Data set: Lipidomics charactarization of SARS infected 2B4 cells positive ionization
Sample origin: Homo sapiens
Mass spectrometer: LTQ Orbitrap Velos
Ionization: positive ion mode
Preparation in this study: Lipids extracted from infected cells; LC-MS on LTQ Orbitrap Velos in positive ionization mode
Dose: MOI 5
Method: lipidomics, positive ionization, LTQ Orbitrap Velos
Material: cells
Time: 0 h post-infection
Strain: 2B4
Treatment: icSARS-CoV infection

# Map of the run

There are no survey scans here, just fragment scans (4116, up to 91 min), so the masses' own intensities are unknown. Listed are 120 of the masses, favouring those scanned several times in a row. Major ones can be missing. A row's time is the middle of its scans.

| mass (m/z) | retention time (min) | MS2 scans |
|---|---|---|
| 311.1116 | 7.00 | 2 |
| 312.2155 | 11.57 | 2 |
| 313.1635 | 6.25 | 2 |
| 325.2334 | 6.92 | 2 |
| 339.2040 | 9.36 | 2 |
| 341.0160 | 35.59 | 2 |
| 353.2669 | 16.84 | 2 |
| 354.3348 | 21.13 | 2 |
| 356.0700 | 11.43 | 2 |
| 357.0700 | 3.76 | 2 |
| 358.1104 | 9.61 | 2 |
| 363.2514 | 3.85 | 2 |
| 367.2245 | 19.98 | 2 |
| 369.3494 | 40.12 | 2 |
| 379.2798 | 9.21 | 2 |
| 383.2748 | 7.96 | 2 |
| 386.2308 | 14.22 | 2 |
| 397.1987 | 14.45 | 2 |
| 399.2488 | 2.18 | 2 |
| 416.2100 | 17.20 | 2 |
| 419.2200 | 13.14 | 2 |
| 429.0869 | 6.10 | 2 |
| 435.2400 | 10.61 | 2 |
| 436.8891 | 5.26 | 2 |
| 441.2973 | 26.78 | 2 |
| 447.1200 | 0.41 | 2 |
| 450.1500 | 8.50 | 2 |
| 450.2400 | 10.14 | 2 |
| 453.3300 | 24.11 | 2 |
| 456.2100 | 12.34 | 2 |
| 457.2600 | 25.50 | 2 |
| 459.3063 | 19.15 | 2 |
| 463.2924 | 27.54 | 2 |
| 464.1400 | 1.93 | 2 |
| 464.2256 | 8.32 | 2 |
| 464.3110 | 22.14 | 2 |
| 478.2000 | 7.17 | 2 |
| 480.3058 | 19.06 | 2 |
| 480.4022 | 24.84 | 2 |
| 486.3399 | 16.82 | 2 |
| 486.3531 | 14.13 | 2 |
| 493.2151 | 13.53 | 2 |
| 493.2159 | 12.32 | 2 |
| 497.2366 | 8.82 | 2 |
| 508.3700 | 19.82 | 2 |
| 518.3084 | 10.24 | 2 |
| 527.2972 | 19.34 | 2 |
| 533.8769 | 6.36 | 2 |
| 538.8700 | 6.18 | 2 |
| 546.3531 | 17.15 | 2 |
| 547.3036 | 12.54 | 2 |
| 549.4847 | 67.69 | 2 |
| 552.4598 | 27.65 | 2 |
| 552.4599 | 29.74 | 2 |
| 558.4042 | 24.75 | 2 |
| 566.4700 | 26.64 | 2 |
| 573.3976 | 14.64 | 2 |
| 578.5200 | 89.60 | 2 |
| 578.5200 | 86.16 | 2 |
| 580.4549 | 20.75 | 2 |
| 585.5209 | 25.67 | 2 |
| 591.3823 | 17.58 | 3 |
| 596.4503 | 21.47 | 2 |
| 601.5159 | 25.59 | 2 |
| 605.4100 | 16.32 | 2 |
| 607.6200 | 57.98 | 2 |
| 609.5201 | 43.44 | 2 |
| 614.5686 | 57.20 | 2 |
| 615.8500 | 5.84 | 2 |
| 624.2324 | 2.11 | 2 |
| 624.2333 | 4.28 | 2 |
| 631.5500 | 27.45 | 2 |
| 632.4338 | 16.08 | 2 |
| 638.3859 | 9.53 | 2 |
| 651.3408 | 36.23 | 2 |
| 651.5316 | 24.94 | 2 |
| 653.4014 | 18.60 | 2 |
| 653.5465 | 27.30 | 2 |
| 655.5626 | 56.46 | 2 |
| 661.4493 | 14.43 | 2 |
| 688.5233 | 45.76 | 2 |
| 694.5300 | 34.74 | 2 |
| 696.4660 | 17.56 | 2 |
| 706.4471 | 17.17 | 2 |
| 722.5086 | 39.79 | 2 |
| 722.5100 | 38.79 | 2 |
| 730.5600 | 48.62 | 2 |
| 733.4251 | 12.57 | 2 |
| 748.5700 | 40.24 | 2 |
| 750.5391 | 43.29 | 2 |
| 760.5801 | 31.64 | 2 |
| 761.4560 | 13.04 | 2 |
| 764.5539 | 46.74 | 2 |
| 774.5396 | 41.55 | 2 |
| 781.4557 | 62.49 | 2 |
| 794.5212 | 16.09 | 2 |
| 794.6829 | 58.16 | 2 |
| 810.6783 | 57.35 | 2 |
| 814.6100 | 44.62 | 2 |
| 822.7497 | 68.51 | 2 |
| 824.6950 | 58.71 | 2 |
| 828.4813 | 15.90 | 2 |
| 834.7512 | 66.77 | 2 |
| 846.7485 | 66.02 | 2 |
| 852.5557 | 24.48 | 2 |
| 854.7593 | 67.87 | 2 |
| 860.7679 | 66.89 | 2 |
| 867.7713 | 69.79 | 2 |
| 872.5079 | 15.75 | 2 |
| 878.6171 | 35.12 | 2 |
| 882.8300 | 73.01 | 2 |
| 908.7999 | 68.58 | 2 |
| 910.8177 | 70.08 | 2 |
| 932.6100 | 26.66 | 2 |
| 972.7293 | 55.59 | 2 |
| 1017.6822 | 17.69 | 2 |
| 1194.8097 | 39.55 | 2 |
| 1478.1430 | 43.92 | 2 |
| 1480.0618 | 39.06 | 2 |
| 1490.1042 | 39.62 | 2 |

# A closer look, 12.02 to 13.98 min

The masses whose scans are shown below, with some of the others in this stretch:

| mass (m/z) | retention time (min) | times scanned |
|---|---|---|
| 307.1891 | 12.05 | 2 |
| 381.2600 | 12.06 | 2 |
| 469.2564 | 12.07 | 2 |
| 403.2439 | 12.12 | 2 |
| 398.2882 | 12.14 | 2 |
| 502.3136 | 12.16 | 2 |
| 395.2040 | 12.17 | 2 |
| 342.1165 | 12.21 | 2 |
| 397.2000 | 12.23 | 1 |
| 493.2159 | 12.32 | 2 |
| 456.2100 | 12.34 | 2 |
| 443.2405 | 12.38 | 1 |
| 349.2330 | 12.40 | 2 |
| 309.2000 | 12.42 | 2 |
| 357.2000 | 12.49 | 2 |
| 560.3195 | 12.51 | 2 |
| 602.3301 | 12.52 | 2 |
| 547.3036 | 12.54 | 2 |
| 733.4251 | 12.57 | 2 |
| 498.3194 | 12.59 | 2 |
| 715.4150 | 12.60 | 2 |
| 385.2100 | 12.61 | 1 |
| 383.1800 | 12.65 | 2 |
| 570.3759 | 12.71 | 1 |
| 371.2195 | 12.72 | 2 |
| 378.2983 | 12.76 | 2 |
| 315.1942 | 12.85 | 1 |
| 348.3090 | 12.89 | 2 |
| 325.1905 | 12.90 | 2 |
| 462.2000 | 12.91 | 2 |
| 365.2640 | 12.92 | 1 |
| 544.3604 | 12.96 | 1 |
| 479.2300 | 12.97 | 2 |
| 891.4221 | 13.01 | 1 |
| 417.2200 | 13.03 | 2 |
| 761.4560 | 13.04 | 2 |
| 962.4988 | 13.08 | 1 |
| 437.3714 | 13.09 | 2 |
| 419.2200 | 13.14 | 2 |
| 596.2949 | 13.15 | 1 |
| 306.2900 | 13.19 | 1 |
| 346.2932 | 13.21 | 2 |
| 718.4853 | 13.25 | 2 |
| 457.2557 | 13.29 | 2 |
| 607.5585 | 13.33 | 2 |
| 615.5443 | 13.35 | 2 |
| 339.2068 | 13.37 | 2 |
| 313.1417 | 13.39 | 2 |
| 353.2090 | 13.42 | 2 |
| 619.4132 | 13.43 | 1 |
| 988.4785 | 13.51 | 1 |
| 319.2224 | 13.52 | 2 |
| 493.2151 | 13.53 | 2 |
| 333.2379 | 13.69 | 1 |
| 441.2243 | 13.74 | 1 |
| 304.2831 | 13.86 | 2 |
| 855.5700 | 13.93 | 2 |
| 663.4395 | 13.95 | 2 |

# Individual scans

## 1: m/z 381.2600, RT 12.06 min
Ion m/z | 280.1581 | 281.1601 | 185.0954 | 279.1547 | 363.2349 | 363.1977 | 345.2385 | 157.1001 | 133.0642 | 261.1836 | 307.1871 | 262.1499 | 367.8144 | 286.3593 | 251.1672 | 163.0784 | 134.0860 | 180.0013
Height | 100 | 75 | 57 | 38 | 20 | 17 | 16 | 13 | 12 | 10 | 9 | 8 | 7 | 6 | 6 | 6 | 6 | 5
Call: Neutral losses: 2 H2O to 345.2385. Small ions: 157.1001 C12H13+.

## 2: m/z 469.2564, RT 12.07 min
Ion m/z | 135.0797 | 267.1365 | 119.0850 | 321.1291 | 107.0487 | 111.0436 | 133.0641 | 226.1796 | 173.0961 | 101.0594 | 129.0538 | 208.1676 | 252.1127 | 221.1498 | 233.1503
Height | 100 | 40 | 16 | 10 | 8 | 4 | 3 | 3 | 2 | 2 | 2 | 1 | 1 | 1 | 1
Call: Best ion formula, uncertain: C28H37O6+. A better scan would help confirm this. (p = 0.81)

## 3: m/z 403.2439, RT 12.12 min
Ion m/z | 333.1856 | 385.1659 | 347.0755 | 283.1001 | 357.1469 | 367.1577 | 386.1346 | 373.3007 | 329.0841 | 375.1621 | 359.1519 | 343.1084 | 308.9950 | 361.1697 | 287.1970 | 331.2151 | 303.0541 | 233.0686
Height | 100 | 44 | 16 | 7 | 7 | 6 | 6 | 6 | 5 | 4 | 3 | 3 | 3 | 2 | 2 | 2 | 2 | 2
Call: Best ion formula, uncertain: C22H36NaO5+. This ion alone may not settle the call.

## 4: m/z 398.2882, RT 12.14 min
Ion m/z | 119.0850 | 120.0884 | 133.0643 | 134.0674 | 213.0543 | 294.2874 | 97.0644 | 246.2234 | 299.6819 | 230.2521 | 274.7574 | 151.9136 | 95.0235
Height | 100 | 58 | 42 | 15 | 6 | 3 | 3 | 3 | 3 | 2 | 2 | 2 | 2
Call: Best ion formula, uncertain: C22H40NO5+. A better scan would help confirm this. (p = 0.74)

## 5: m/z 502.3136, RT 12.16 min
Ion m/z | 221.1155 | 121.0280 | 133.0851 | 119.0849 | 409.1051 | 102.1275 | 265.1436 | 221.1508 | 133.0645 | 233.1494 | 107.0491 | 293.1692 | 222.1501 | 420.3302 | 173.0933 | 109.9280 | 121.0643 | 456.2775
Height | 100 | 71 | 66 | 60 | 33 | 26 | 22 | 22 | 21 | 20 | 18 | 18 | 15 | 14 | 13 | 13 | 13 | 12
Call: Best ion formula, uncertain: C29H44NO6+. (p = 0.51)

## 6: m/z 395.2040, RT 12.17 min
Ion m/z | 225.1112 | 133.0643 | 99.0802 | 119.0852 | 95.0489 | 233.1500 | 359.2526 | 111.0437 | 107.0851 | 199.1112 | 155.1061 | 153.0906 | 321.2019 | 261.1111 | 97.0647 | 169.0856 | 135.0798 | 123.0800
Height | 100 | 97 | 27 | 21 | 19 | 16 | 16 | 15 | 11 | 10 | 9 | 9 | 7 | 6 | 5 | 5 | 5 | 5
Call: Small ions: 119.0852 C9H11+, 111.0437 C6H7O2+, 107.0851 C8H11+, 99.0802 C6H11O+, 95.0489 C6H7O+. Ranked ion formulas (unconfirmed): C21H31O7+, score 0.66. The first would be C21H30O7 as [M+H]+.

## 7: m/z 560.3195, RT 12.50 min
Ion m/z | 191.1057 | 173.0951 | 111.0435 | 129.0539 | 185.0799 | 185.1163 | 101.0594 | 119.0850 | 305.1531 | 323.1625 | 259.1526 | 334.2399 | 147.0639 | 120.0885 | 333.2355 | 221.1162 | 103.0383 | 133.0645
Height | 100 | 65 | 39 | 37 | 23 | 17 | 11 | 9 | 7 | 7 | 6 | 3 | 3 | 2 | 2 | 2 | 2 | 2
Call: Likely formula C31H42O8 ([M+NH4]+, ion C31H46NO8+). (p = 0.72) Class: Benzene and substituted derivatives.

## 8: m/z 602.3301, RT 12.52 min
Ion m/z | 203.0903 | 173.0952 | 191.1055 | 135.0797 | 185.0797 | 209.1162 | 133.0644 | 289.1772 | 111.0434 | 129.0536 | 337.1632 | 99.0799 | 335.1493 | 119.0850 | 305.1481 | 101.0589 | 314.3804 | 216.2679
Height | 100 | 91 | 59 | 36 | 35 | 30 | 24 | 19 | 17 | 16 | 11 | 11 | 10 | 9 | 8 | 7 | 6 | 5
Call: Small ions: 119.0850 C9H11+, 111.0434 C6H7O2+, 99.0799 C6H11O+. Ranked ion formulas (unconfirmed): C33H48NO9+, score 0.58.

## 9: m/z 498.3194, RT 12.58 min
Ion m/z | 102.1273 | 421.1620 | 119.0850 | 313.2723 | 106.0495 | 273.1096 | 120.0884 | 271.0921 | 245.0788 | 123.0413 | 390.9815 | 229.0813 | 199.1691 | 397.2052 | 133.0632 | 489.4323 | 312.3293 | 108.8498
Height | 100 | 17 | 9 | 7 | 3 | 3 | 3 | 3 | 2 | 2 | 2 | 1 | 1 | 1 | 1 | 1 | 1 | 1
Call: Small ions: 119.0850 C9H11+, 102.1273 C6H16N+.

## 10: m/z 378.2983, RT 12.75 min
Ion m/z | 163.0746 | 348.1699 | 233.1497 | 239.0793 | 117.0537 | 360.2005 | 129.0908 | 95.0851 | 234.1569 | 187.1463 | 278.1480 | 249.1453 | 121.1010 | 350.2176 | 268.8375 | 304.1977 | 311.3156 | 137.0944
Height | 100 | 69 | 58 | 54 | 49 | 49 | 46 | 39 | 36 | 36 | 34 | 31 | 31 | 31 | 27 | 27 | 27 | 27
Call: The ion is C23H40NO3+.

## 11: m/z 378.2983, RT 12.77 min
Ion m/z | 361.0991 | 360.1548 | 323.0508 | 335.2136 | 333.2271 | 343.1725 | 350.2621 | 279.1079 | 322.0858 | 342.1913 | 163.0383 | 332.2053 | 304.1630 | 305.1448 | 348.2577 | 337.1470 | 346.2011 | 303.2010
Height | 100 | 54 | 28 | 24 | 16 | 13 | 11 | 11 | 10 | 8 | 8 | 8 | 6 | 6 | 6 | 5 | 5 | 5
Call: Best ion formula, uncertain: C23H40NO3+. Some main peaks are unassigned, so the spectrum may be mixed.

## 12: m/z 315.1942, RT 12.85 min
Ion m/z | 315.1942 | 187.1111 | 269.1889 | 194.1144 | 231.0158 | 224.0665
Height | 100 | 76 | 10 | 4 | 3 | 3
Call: Neutral losses: CH2O2 to 269.1889. Tentatively CC(C)c1ccc2c(c1)C(=O)CC1C(C)(C(=O)O)CCCC21C (C20H26O3, [M+H]+). (p = 0.58). Class: Prenol lipids.
Candidates for C20H26O3 [M+H]+, with the chance of each:
- CC(C)c1ccc2c(c1)C(=O)CC1C(C)(C(=O)O)CCCC21C, p=0.58
- CCc1c(C)ccc2c1C(=O)CC1C(C)(C(=O)O)CCCC21C, p=0.04
- something else, p=0.38

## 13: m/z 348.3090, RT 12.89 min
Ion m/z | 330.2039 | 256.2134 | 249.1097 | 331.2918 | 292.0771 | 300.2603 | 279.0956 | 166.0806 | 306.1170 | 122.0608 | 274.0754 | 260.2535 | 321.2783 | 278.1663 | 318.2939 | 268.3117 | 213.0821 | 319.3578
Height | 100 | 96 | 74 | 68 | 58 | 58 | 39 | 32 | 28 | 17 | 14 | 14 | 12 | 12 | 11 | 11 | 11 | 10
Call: The ion is C19H42NO4+. A better scan would help confirm this.

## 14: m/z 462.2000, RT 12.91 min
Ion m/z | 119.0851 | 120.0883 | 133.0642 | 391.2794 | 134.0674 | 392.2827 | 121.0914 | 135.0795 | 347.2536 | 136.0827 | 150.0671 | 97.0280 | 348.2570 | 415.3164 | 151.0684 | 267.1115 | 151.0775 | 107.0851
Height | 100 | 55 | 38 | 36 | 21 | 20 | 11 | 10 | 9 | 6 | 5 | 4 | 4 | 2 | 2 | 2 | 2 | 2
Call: Best ion formula, uncertain: C26H28N3O5+. A better scan would help confirm this. (p = 0.78)

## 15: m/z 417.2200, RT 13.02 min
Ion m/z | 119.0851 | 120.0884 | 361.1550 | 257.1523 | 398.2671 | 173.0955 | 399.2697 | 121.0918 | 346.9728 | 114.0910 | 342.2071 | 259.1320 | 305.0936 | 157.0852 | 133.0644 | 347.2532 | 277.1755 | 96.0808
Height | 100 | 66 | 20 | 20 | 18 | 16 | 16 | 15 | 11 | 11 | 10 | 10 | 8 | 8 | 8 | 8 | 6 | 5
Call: Small ions: 157.0852 C8H13O3+, 119.0851 C9H11+, 114.0910 C6H12NO+, 96.0808 C6H10N+.

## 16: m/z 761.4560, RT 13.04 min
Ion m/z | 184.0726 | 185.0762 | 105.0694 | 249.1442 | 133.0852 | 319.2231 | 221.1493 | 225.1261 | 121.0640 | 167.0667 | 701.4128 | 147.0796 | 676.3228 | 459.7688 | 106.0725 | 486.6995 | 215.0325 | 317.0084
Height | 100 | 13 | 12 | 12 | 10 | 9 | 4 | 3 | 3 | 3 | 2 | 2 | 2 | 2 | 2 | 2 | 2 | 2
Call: Small ions: 133.0852 C6H13O3+, 105.0694 C8H9+.

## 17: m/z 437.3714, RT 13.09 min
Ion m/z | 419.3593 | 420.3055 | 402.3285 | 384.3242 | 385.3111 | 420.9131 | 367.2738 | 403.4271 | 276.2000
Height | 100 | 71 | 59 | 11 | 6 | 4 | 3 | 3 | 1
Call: Best ion formula, uncertain: C26H49N2O3+. A better scan would help confirm this.

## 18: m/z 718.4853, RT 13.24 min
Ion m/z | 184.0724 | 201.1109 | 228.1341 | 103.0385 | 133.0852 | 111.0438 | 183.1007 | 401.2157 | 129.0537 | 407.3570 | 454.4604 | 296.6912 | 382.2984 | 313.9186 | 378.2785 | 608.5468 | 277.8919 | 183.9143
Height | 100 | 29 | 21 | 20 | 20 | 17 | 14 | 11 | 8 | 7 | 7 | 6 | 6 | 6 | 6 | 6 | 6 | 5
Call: Small ions: 111.0438 C6H7O2+, 103.0385 C4H7O3+. Ranked ion formulas (unconfirmed): C41H68NO9+, score 0.66; C34H73NO12P+, score 0.08. The first would be C41H67NO9 as [M+H]+.

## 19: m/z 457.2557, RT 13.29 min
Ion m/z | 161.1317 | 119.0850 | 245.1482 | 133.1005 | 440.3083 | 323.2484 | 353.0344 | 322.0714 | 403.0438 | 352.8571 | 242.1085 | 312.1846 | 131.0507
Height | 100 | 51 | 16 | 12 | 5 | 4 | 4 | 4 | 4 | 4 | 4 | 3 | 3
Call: Best ion formula, uncertain: C27H37O6+. A better scan would help confirm this. (p = 0.77)

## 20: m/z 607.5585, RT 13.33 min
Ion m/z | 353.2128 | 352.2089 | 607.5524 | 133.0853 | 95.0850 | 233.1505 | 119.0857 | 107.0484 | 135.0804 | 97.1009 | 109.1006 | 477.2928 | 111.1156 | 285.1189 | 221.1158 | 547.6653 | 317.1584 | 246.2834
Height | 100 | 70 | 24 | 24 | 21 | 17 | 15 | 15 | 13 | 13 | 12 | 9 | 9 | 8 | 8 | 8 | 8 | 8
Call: Small ions: 135.0804 C9H11O+, 133.0853 C6H13O3+, 119.0857 C9H11+, 97.1009 C7H13+, 95.0850 C7H11+. Commonly read as 133.0853 (polyethylene glycol unit), though other structures fit.

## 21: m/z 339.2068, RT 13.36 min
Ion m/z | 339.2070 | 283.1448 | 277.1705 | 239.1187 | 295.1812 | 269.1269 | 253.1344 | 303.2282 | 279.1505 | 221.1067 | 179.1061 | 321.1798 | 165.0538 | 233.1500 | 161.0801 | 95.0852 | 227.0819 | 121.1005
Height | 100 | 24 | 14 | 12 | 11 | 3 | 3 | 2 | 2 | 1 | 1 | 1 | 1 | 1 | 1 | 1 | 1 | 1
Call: Neutral losses: C4H8 to 283.1448. Ranked ion formulas (unconfirmed): C19H32O3P+, score 0.09.

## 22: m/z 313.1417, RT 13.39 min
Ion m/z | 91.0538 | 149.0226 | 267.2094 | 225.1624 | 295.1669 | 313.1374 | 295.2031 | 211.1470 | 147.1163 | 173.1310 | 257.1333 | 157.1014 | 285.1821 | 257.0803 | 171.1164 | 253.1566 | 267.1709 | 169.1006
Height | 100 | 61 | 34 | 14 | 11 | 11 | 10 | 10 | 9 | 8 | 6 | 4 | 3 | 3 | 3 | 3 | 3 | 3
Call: [M+H]+ of C19H20O4; probably Benzyl butyl phthalate, CCCCOC(=O)c1ccccc1C(=O)OCc1ccccc1 or a near isomer. (p = 0.71) Class: Benzene and substituted derivatives.

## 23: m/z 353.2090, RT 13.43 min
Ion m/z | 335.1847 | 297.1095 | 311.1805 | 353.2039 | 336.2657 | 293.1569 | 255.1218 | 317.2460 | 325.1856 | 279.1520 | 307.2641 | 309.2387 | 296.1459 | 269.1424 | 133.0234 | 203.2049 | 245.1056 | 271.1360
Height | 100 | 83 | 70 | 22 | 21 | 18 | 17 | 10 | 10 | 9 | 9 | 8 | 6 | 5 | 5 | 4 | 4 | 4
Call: The ion is C23H29O3+. A better scan would help confirm this. Some main peaks are unassigned, so the spectrum may be mixed.

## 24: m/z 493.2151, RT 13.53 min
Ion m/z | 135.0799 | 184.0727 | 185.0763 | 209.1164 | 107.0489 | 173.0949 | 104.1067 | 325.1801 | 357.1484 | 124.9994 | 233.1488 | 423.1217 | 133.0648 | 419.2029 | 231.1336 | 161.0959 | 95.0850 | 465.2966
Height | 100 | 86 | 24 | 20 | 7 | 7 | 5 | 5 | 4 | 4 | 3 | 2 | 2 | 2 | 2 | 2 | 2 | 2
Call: Small ions: 135.0799 C9H11O+, 107.0489 C7H7O+. Ranked ion formulas (unconfirmed): C24H33N2O9+, score 0.39.

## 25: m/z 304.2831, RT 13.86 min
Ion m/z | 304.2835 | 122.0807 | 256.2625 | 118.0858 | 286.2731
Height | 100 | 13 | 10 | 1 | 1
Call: [M+H]+ of C17H37NO3; a weak lead is N,N-bis(2-hydroxyethyl)tridecan-1-amine oxide, CCCCCCCCCCCCC[N+]([O-])(CCO)CCO or something close to it. (p = 0.52). Class: Organonitrogen compounds.
Candidates for C17H37NO3 [M+H]+, with the chance of each:
- N,N-bis(2-hydroxyethyl)tridecan-1-amine oxide, CCCCCCCCCCCCC[N+]([O-])(CCO)CCO, p=0.39
- something else, p=0.61

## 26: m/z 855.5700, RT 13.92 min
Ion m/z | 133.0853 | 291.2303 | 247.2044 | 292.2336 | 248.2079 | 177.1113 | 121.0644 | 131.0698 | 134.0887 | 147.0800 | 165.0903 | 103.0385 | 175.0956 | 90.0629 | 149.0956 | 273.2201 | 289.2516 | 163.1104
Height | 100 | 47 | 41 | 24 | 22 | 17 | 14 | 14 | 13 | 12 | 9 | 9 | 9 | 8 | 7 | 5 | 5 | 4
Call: Small ions: 149.0956 C10H13O+, 133.0853 C6H13O3+, 131.0698 C6H11O3+, 121.0644 C8H9O+, 103.0385 C4H7O3+. Commonly read as 133.0853 (polyethylene glycol unit), though other structures fit.

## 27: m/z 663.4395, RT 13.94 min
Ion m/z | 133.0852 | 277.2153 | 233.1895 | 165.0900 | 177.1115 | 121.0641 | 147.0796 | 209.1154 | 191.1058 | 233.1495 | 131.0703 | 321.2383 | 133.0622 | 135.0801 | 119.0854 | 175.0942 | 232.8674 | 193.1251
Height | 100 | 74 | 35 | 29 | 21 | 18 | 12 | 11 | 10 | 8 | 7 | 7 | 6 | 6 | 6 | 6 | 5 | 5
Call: Small ions: 135.0801 C9H11O+, 131.0703 C6H11O3+, 121.0641 C8H9O+, 119.0854 C9H11+.

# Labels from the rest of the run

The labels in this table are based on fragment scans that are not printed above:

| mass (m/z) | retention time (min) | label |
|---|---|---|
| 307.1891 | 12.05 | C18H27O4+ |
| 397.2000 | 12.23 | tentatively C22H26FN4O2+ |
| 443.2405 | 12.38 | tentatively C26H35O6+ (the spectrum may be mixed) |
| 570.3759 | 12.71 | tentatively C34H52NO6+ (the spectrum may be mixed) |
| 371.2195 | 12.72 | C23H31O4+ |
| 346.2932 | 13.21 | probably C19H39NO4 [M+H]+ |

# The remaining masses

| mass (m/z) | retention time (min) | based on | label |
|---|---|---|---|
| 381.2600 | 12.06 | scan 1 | not assigned |
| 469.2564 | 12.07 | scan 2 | tentatively C28H37O6+ |
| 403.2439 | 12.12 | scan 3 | tentatively C22H36NaO5+ |
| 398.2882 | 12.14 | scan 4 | tentatively C22H40NO5+ |
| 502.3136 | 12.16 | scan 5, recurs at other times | tentatively C29H44NO6+ (perhaps background, or a peak's tail) |
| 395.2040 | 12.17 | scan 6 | not assigned |
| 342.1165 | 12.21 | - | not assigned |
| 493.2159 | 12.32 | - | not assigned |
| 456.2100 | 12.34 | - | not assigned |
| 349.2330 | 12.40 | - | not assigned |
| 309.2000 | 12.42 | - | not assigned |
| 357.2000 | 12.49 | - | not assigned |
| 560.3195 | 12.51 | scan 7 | probably C31H42O8 [M+NH4]+ |
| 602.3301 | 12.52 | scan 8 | not assigned |
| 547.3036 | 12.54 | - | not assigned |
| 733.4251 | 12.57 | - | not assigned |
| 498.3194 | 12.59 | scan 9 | not assigned |
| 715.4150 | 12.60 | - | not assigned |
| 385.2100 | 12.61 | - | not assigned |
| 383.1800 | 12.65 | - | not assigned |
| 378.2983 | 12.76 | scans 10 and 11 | probably C23H40NO3+ |
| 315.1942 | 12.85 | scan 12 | tentatively CC(C)c1ccc2c(c1)C(=O)CC1C(C)(C(=O)O)CCCC21C, C20H26O3 [M+H]+ |
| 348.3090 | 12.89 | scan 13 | probably C19H42NO4+ |
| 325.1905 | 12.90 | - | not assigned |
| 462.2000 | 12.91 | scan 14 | tentatively C26H28N3O5+ |
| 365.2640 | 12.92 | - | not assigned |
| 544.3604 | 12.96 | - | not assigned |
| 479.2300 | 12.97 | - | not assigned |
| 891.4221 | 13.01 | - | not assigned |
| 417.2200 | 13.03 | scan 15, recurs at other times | not assigned (perhaps background, or a peak's tail) |
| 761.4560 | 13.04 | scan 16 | not assigned |
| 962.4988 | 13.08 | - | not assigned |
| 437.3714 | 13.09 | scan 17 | tentatively C26H49N2O3+ |
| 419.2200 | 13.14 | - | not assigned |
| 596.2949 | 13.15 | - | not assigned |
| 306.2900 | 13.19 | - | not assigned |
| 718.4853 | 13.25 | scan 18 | not assigned |
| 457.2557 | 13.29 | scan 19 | tentatively C27H37O6+ |
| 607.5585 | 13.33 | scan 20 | not assigned |
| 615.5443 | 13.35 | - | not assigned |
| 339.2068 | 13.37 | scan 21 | not assigned |
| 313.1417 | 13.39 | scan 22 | likely Benzyl butyl phthalate or an isomer, C19H20O4 [M+H]+, usually a lab contaminant |
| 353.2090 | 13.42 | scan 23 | probably C23H29O3+ (the spectrum may be mixed) |
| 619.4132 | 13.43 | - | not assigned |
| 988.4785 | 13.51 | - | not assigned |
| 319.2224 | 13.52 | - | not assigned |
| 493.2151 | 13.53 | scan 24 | not assigned |
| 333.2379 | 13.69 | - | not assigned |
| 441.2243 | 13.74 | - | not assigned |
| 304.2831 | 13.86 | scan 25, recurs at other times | tentatively N,N-bis(2-hydroxyethyl)tridecan-1-amine oxide or an isomer, C17H37NO3 [M+H]+, usually a lab contaminant (perhaps background, or a peak's tail) |
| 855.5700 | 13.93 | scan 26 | not assigned |
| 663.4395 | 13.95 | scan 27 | not assigned |